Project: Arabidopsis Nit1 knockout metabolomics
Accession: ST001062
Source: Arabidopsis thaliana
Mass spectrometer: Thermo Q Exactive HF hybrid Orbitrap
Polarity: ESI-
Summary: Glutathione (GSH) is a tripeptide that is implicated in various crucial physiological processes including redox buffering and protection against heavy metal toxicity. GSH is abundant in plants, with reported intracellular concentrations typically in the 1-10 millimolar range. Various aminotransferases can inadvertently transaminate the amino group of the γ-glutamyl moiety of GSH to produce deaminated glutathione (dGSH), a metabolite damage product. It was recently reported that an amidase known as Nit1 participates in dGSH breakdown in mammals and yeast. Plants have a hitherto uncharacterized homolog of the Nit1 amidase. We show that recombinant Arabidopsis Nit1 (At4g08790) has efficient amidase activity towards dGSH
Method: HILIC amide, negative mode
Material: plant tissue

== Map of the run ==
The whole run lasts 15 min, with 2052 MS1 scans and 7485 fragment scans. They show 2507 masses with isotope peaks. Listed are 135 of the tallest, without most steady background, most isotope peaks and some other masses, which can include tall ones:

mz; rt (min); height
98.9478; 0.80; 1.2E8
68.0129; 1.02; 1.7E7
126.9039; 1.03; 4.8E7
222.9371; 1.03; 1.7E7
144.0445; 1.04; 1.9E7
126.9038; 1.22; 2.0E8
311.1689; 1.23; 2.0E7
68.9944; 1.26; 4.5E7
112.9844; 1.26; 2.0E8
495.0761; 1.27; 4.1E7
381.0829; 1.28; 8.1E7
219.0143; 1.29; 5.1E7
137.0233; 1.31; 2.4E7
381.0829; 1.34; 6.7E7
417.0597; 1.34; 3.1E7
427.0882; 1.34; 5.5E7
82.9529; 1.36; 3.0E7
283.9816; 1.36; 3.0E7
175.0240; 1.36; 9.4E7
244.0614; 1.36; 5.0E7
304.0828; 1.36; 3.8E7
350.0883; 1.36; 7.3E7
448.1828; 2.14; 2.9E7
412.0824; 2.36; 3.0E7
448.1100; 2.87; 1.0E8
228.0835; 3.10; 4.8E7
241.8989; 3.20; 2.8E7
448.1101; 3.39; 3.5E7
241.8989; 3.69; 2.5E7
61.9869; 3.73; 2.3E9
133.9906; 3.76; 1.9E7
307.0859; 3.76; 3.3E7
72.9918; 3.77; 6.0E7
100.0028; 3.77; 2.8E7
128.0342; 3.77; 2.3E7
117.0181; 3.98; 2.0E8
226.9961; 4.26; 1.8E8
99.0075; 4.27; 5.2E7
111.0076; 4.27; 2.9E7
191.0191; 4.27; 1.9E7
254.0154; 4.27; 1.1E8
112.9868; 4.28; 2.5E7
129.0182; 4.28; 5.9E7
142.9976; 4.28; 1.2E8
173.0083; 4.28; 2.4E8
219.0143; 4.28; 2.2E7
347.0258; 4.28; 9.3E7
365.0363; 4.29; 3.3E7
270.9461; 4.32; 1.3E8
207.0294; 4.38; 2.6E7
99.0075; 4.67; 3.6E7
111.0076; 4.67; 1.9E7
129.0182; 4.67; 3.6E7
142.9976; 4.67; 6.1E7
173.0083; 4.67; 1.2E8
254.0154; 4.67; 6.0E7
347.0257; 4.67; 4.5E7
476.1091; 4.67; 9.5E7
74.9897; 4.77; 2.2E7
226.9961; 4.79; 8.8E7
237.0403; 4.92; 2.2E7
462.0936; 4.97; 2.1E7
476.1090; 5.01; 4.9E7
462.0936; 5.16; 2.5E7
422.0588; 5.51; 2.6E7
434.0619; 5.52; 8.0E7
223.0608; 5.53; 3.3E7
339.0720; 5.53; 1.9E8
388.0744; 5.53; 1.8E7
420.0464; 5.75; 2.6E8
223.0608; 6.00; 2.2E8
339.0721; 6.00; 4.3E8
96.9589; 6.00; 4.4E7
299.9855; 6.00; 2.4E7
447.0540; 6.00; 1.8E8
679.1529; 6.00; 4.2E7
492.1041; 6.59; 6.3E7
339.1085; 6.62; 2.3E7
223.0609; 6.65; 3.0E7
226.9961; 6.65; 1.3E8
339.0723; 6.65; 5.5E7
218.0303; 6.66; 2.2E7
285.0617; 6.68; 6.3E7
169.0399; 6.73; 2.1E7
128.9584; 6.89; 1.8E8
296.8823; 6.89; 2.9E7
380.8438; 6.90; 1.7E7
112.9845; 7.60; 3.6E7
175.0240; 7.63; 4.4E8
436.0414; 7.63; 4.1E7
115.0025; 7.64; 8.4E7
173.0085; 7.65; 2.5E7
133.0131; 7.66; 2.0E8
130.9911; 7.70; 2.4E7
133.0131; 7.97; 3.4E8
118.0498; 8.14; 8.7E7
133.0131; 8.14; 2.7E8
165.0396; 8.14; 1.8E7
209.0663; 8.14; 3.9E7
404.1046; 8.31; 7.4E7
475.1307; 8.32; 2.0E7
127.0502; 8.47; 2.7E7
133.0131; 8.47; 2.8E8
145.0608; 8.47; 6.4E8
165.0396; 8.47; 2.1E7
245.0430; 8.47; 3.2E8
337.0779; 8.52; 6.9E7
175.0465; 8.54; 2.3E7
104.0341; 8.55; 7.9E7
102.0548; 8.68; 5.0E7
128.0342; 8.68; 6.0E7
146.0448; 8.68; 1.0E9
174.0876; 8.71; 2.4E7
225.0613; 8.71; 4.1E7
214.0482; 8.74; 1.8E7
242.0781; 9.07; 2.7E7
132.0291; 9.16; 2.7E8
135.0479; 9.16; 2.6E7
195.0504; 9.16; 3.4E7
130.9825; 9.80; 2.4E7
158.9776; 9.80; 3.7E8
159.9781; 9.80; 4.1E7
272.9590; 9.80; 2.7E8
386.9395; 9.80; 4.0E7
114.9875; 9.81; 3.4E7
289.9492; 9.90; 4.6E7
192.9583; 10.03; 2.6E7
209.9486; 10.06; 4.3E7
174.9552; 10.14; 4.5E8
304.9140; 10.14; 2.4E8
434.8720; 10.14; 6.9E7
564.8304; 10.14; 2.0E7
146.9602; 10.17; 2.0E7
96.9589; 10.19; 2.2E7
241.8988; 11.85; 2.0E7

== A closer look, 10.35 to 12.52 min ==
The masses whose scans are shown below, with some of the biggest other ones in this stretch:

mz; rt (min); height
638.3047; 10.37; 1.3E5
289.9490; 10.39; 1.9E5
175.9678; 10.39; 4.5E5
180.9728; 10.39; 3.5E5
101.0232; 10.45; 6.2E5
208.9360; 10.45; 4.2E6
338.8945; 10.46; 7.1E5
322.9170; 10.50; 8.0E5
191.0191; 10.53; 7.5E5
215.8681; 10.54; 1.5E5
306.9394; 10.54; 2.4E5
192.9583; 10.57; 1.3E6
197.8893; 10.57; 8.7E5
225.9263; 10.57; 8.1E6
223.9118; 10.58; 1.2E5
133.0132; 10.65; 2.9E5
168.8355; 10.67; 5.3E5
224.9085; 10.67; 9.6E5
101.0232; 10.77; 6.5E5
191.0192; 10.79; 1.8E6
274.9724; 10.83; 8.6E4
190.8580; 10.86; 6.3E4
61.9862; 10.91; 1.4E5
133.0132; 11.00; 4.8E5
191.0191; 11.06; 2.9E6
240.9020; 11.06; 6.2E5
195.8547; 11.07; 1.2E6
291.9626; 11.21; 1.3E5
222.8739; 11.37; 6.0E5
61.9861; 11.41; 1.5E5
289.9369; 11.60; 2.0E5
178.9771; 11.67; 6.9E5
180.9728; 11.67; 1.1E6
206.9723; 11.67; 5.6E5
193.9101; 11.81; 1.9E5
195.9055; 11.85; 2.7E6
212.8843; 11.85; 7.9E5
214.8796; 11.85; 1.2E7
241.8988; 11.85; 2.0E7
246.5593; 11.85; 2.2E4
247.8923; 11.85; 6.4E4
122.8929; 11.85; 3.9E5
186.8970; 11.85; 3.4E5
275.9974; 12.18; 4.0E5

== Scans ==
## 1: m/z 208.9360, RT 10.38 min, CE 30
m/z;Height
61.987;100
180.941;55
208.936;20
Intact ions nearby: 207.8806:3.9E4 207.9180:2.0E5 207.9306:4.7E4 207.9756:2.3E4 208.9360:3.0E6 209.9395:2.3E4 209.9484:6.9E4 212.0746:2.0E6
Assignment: Reads as inorganic or metal-containing ion. (p = 0.80)

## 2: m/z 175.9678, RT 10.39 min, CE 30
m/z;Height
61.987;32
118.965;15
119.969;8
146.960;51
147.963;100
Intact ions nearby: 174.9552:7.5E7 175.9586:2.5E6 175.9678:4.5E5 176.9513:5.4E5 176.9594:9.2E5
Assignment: Reads as inorganic or metal-containing ion. (p = 0.80) The spectrum may be mixed.

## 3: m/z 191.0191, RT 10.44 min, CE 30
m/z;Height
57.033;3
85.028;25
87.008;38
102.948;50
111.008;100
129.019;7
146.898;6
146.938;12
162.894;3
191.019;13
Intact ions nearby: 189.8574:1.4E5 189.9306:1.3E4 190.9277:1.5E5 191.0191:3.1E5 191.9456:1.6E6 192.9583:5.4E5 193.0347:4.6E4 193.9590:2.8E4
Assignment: C6H8O7, seen as [M-H]-. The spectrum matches Citric acid, O=C(O)CC(O)(CC(=O)O)C(=O)O (MSI level 2).
Peaks: 191.019 = precursor; 129.019 = C5H5O4-; 111.008 = C5H3O3-; 87.008 = C3H3O3-; 85.028 = C4H5O2-; 57.033 = C3H5O-

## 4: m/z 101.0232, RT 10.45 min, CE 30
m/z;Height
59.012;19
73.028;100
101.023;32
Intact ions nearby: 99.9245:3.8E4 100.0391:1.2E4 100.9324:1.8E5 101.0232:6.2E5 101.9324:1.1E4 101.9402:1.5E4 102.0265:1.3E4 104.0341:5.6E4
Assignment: Composition C4H5O3-; not identified further. (p = 0.91).
Peaks: 101.023 = precursor; 73.028 = C3H5O2-; 59.012 = C2H3O2-

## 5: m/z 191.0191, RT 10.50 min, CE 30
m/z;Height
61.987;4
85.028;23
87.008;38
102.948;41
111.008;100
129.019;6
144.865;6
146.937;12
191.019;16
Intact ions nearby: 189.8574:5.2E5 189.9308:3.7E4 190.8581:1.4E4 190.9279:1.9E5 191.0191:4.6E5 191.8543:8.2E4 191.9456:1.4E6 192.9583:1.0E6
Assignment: Neutral formula C6H8O7 ([M-H]-); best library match Citric acid, SMILES O=C(O)CC(O)(CC(=O)O)C(=O)O.
Peaks: 191.019 = precursor; 129.019 = C5H5O4-; 111.008 = C5H3O3-; 87.008 = C3H3O3-; 85.028 = C4H5O2-

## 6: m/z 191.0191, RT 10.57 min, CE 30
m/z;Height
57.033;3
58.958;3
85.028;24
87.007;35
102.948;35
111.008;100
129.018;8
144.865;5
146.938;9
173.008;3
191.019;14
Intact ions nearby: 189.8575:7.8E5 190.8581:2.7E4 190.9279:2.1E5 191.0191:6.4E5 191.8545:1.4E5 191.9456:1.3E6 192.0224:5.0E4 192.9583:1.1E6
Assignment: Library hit: Citric acid; C6H8O7; [M-H]-; O=C(O)CC(O)(CC(=O)O)C(=O)O.
Peaks: 191.019 = precursor; 173.008 = C6H5O6-; 129.018 = C5H5O4-; 111.008 = C5H3O3-; 87.007 = C3H3O3-; 85.028 = C4H5O2-; 57.033 = C3H5O-

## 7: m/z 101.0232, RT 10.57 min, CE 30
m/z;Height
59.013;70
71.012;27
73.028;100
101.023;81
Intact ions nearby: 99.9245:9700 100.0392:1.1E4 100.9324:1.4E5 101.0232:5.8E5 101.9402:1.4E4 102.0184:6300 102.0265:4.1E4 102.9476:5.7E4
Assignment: Composition C4H5O3-; not identified further. (p = 0.91).
Peaks: 101.023 = precursor; 73.028 = C3H5O2-; 71.012 = C3H3O2-; 59.013 = C2H3O2-

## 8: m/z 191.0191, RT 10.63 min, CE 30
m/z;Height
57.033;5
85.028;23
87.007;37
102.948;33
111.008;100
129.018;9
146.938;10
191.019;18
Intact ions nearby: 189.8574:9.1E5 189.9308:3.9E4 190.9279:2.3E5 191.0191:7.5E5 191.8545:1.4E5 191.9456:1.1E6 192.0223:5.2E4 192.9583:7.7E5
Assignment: Neutral formula C6H8O7 ([M-H]-); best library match Citric acid, SMILES O=C(O)CC(O)(CC(=O)O)C(=O)O.
Peaks: 191.019 = precursor; 129.018 = C5H5O4-; 111.008 = C5H3O3-; 87.007 = C3H3O3-; 85.028 = C4H5O2-; 57.033 = C3H5O-

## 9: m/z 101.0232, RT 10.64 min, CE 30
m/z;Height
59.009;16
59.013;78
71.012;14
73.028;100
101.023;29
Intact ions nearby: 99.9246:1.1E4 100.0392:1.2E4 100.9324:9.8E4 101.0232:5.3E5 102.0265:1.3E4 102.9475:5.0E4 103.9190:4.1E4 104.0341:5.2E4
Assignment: Composition C4H5O3-; not identified further. (p = 0.90).
Peaks: 101.023 = precursor; 73.028 = C3H5O2-; 71.012 = C3H3O2-; 59.013 = C2H3O2-

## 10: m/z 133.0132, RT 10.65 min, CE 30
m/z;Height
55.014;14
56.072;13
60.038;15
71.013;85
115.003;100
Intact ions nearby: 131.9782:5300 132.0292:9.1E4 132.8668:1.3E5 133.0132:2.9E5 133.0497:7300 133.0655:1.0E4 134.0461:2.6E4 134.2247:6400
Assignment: Composition C4H5O5-; not identified further. (p = 0.92).
Peaks: 115.003 = C4H3O4-; 71.013 = C3H3O2-

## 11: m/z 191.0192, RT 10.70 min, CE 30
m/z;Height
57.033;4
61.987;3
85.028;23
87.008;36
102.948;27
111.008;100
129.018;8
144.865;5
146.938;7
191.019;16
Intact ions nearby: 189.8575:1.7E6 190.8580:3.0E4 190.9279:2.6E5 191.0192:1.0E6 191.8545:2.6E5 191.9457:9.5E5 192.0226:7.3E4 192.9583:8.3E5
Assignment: Level 2: Citric acid | C6H8O7 | [M-H]- | O=C(O)CC(O)(CC(=O)O)C(=O)O.
Peaks: 191.019 = precursor; 129.018 = C5H5O4-; 111.008 = C5H3O3-; 87.008 = C3H3O3-; 85.028 = C4H5O2-; 57.033 = C3H5O-

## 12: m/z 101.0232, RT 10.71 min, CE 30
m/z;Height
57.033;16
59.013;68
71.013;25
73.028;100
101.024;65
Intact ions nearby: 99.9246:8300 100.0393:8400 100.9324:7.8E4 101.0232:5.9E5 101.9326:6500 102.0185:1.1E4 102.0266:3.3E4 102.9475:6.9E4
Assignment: Composition C4H5O3-; not identified further. (p = 0.91).
Peaks: 101.024 = precursor; 73.028 = C3H5O2-; 71.013 = C3H3O2-; 59.013 = C2H3O2-; 57.033 = C3H5O-

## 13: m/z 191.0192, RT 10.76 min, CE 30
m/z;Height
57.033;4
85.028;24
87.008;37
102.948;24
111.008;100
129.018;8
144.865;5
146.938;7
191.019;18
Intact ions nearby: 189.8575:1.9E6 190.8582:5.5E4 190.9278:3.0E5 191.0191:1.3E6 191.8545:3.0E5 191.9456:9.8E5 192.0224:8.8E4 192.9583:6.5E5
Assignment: Putatively Citric acid (C6H8O7, [M-H]-): O=C(O)CC(O)(CC(=O)O)C(=O)O.
Peaks: 191.019 = precursor; 129.018 = C5H5O4-; 111.008 = C5H3O3-; 87.008 = C3H3O3-; 85.028 = C4H5O2-; 57.033 = C3H5O-

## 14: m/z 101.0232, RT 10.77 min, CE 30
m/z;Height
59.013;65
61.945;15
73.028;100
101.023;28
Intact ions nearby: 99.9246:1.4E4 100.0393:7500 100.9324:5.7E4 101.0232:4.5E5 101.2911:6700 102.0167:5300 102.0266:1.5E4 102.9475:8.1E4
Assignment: Composition C4H5O3-; not identified further. (p = 0.92).
Peaks: 101.023 = precursor; 73.028 = C3H5O2-; 59.013 = C2H3O2-

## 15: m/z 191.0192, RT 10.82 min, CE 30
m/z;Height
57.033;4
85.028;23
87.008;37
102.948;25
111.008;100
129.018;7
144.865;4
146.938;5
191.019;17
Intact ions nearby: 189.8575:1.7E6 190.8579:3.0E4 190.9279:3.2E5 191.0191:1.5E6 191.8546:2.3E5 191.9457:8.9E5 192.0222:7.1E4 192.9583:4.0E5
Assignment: Putatively Citric acid (C6H8O7, [M-H]-): O=C(O)CC(O)(CC(=O)O)C(=O)O.
Peaks: 191.019 = precursor; 129.018 = C5H5O4-; 111.008 = C5H3O3-; 87.008 = C3H3O3-; 85.028 = C4H5O2-; 57.033 = C3H5O-

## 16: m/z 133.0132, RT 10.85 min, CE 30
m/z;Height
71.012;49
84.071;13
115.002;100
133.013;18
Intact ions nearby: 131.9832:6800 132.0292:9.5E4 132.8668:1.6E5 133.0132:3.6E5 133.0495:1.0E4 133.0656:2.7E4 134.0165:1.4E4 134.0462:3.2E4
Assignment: Composition C4H5O5-; not identified further. (p = 0.92).
Peaks: 133.013 = precursor; 115.002 = C4H3O4-; 71.012 = C3H3O2-

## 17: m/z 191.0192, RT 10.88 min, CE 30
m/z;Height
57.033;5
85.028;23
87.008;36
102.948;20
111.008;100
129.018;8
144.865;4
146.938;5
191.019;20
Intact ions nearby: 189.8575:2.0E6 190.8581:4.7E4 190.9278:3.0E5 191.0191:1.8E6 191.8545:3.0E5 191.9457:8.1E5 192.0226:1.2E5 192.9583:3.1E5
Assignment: [M-H]-, C6H8O7, O=C(O)CC(O)(CC(=O)O)C(=O)O, Citric acid [level 2].
Peaks: 191.019 = precursor; 129.018 = C5H5O4-; 111.008 = C5H3O3-; 87.008 = C3H3O3-; 85.028 = C4H5O2-; 57.033 = C3H5O-

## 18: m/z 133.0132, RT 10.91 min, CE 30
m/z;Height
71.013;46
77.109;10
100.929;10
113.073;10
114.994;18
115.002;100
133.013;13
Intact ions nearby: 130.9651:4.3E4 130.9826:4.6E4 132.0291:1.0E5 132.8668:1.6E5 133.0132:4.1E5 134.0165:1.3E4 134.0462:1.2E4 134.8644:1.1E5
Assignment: Composition C4H5O5-; not identified further. (p = 1.00).
Peaks: 133.013 = precursor; 115.002 = C4H3O4-; 71.013 = C3H3O2-

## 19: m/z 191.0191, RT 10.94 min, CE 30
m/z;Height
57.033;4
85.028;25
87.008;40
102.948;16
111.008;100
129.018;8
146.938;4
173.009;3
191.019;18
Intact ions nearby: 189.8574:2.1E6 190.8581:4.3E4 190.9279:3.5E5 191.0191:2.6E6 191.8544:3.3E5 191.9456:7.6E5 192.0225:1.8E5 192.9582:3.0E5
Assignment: [M-H]- of Citric acid (C6H8O7); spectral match. O=C(O)CC(O)(CC(=O)O)C(=O)O.
Peaks: 191.019 = precursor; 129.018 = C5H5O4-; 111.008 = C5H3O3-; 87.008 = C3H3O3-; 85.028 = C4H5O2-; 57.033 = C3H5O-

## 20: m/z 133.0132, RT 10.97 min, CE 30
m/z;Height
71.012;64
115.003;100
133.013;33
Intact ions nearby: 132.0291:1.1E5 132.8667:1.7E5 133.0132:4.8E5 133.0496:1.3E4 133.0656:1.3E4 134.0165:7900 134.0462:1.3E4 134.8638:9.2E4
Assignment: Composition C4H5O5-; not identified further. (p = 0.92).
Peaks: 133.013 = precursor; 115.003 = C4H3O4-; 71.012 = C3H3O2-

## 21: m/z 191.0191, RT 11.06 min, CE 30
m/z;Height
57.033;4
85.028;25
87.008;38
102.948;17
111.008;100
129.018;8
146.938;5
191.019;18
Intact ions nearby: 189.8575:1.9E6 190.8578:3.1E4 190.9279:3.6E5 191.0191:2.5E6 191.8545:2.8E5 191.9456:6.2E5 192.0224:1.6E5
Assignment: Putatively Citric acid (C6H8O7, [M-H]-): O=C(O)C(O)(CC(=O)O)CC(=O)O.
Peaks: 191.019 = precursor; 129.018 = C5H5O4-; 111.008 = C5H3O3-; 87.008 = C3H3O3-; 85.028 = C4H5O2-; 57.033 = C3H5O-

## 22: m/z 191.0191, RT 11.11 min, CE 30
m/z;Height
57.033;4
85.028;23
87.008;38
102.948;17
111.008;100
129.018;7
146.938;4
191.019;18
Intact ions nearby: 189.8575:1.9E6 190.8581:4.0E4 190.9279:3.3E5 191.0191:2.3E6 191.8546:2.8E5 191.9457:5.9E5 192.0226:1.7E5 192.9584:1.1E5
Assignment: Putatively Citric acid (C6H8O7, [M-H]-): O=C(O)CC(O)(CC(=O)O)C(=O)O.
Peaks: 191.019 = precursor; 129.018 = C5H5O4-; 111.008 = C5H3O3-; 87.008 = C3H3O3-; 85.028 = C4H5O2-; 57.033 = C3H5O-

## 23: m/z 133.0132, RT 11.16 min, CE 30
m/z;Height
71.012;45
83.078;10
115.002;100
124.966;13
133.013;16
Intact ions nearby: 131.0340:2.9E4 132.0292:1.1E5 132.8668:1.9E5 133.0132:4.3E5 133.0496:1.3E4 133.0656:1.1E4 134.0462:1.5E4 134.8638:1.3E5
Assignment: Composition C4H5O5-; not identified further. (p = 0.92).
Peaks: 133.013 = precursor; 115.002 = C4H3O4-; 71.012 = C3H3O2-

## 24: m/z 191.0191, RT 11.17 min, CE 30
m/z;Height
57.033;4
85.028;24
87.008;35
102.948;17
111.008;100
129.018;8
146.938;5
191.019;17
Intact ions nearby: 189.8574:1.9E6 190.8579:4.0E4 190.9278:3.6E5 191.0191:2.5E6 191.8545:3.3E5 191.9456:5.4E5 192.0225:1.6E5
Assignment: C6H8O7, seen as [M-H]-. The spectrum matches Citric acid, O=C(O)CC(O)(CC(=O)O)C(=O)O (MSI level 2).
Peaks: 191.019 = precursor; 129.018 = C5H5O4-; 111.008 = C5H3O3-; 87.008 = C3H3O3-; 85.028 = C4H5O2-; 57.033 = C3H5O-

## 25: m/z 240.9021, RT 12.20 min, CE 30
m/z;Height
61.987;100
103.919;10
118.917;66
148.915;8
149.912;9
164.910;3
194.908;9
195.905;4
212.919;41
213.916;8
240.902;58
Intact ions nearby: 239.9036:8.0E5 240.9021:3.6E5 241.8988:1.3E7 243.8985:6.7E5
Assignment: Reads as inorganic or metal-containing ion. (p = 0.80)

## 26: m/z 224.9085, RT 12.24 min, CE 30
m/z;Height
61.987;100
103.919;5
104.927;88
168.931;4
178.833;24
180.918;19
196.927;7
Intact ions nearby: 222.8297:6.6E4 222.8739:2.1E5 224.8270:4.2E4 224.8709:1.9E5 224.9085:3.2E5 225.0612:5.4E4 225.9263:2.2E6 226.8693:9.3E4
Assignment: Reads as inorganic or metal-containing ion. (p = 0.80)

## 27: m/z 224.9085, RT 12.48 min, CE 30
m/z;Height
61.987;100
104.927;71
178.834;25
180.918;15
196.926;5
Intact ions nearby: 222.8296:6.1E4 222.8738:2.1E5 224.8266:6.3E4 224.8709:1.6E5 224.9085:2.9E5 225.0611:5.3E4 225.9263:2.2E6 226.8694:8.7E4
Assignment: Reads as inorganic or metal-containing ion. (p = 0.80)

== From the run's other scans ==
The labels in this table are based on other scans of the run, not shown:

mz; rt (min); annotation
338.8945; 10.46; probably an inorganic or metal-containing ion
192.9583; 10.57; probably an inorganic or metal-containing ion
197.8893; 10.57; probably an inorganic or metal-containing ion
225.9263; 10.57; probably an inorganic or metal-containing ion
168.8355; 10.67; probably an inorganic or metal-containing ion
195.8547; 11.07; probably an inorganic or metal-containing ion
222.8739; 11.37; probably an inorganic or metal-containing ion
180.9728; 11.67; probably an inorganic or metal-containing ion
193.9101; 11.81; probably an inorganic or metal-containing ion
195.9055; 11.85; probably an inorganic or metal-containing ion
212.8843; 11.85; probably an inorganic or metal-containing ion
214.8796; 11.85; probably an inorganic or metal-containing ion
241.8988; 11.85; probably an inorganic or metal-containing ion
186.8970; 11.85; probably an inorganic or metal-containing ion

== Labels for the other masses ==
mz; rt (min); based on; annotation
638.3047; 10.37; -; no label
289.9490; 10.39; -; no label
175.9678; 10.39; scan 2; probably an inorganic or metal-containing ion
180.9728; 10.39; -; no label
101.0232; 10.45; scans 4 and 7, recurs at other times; C4H5O3- (perhaps background, or a peak's tail)
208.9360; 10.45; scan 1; probably an inorganic or metal-containing ion
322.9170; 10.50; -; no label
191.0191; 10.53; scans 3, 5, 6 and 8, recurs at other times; putatively Citric acid, C6H8O7 [M-H]- (perhaps background, or a peak's tail)
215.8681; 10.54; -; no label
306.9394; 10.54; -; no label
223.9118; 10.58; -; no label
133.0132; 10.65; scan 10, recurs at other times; C4H5O5- (perhaps background, or a peak's tail)
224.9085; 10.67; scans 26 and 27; probably an inorganic or metal-containing ion
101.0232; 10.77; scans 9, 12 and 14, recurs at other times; C4H5O3- (perhaps background, or a peak's tail)
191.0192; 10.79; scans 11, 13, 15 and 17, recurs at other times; putatively Citric acid, C6H8O7 [M-H]- (perhaps background, or a peak's tail)
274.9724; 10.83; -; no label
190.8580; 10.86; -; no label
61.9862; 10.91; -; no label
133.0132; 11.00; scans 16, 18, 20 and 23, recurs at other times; C4H5O5- (perhaps background, or a peak's tail)
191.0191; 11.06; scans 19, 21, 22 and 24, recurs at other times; putatively Citric acid, C6H8O7 [M-H]- (perhaps background, or a peak's tail)
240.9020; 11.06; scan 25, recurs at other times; probably an inorganic or metal-containing ion (perhaps background, or a peak's tail)
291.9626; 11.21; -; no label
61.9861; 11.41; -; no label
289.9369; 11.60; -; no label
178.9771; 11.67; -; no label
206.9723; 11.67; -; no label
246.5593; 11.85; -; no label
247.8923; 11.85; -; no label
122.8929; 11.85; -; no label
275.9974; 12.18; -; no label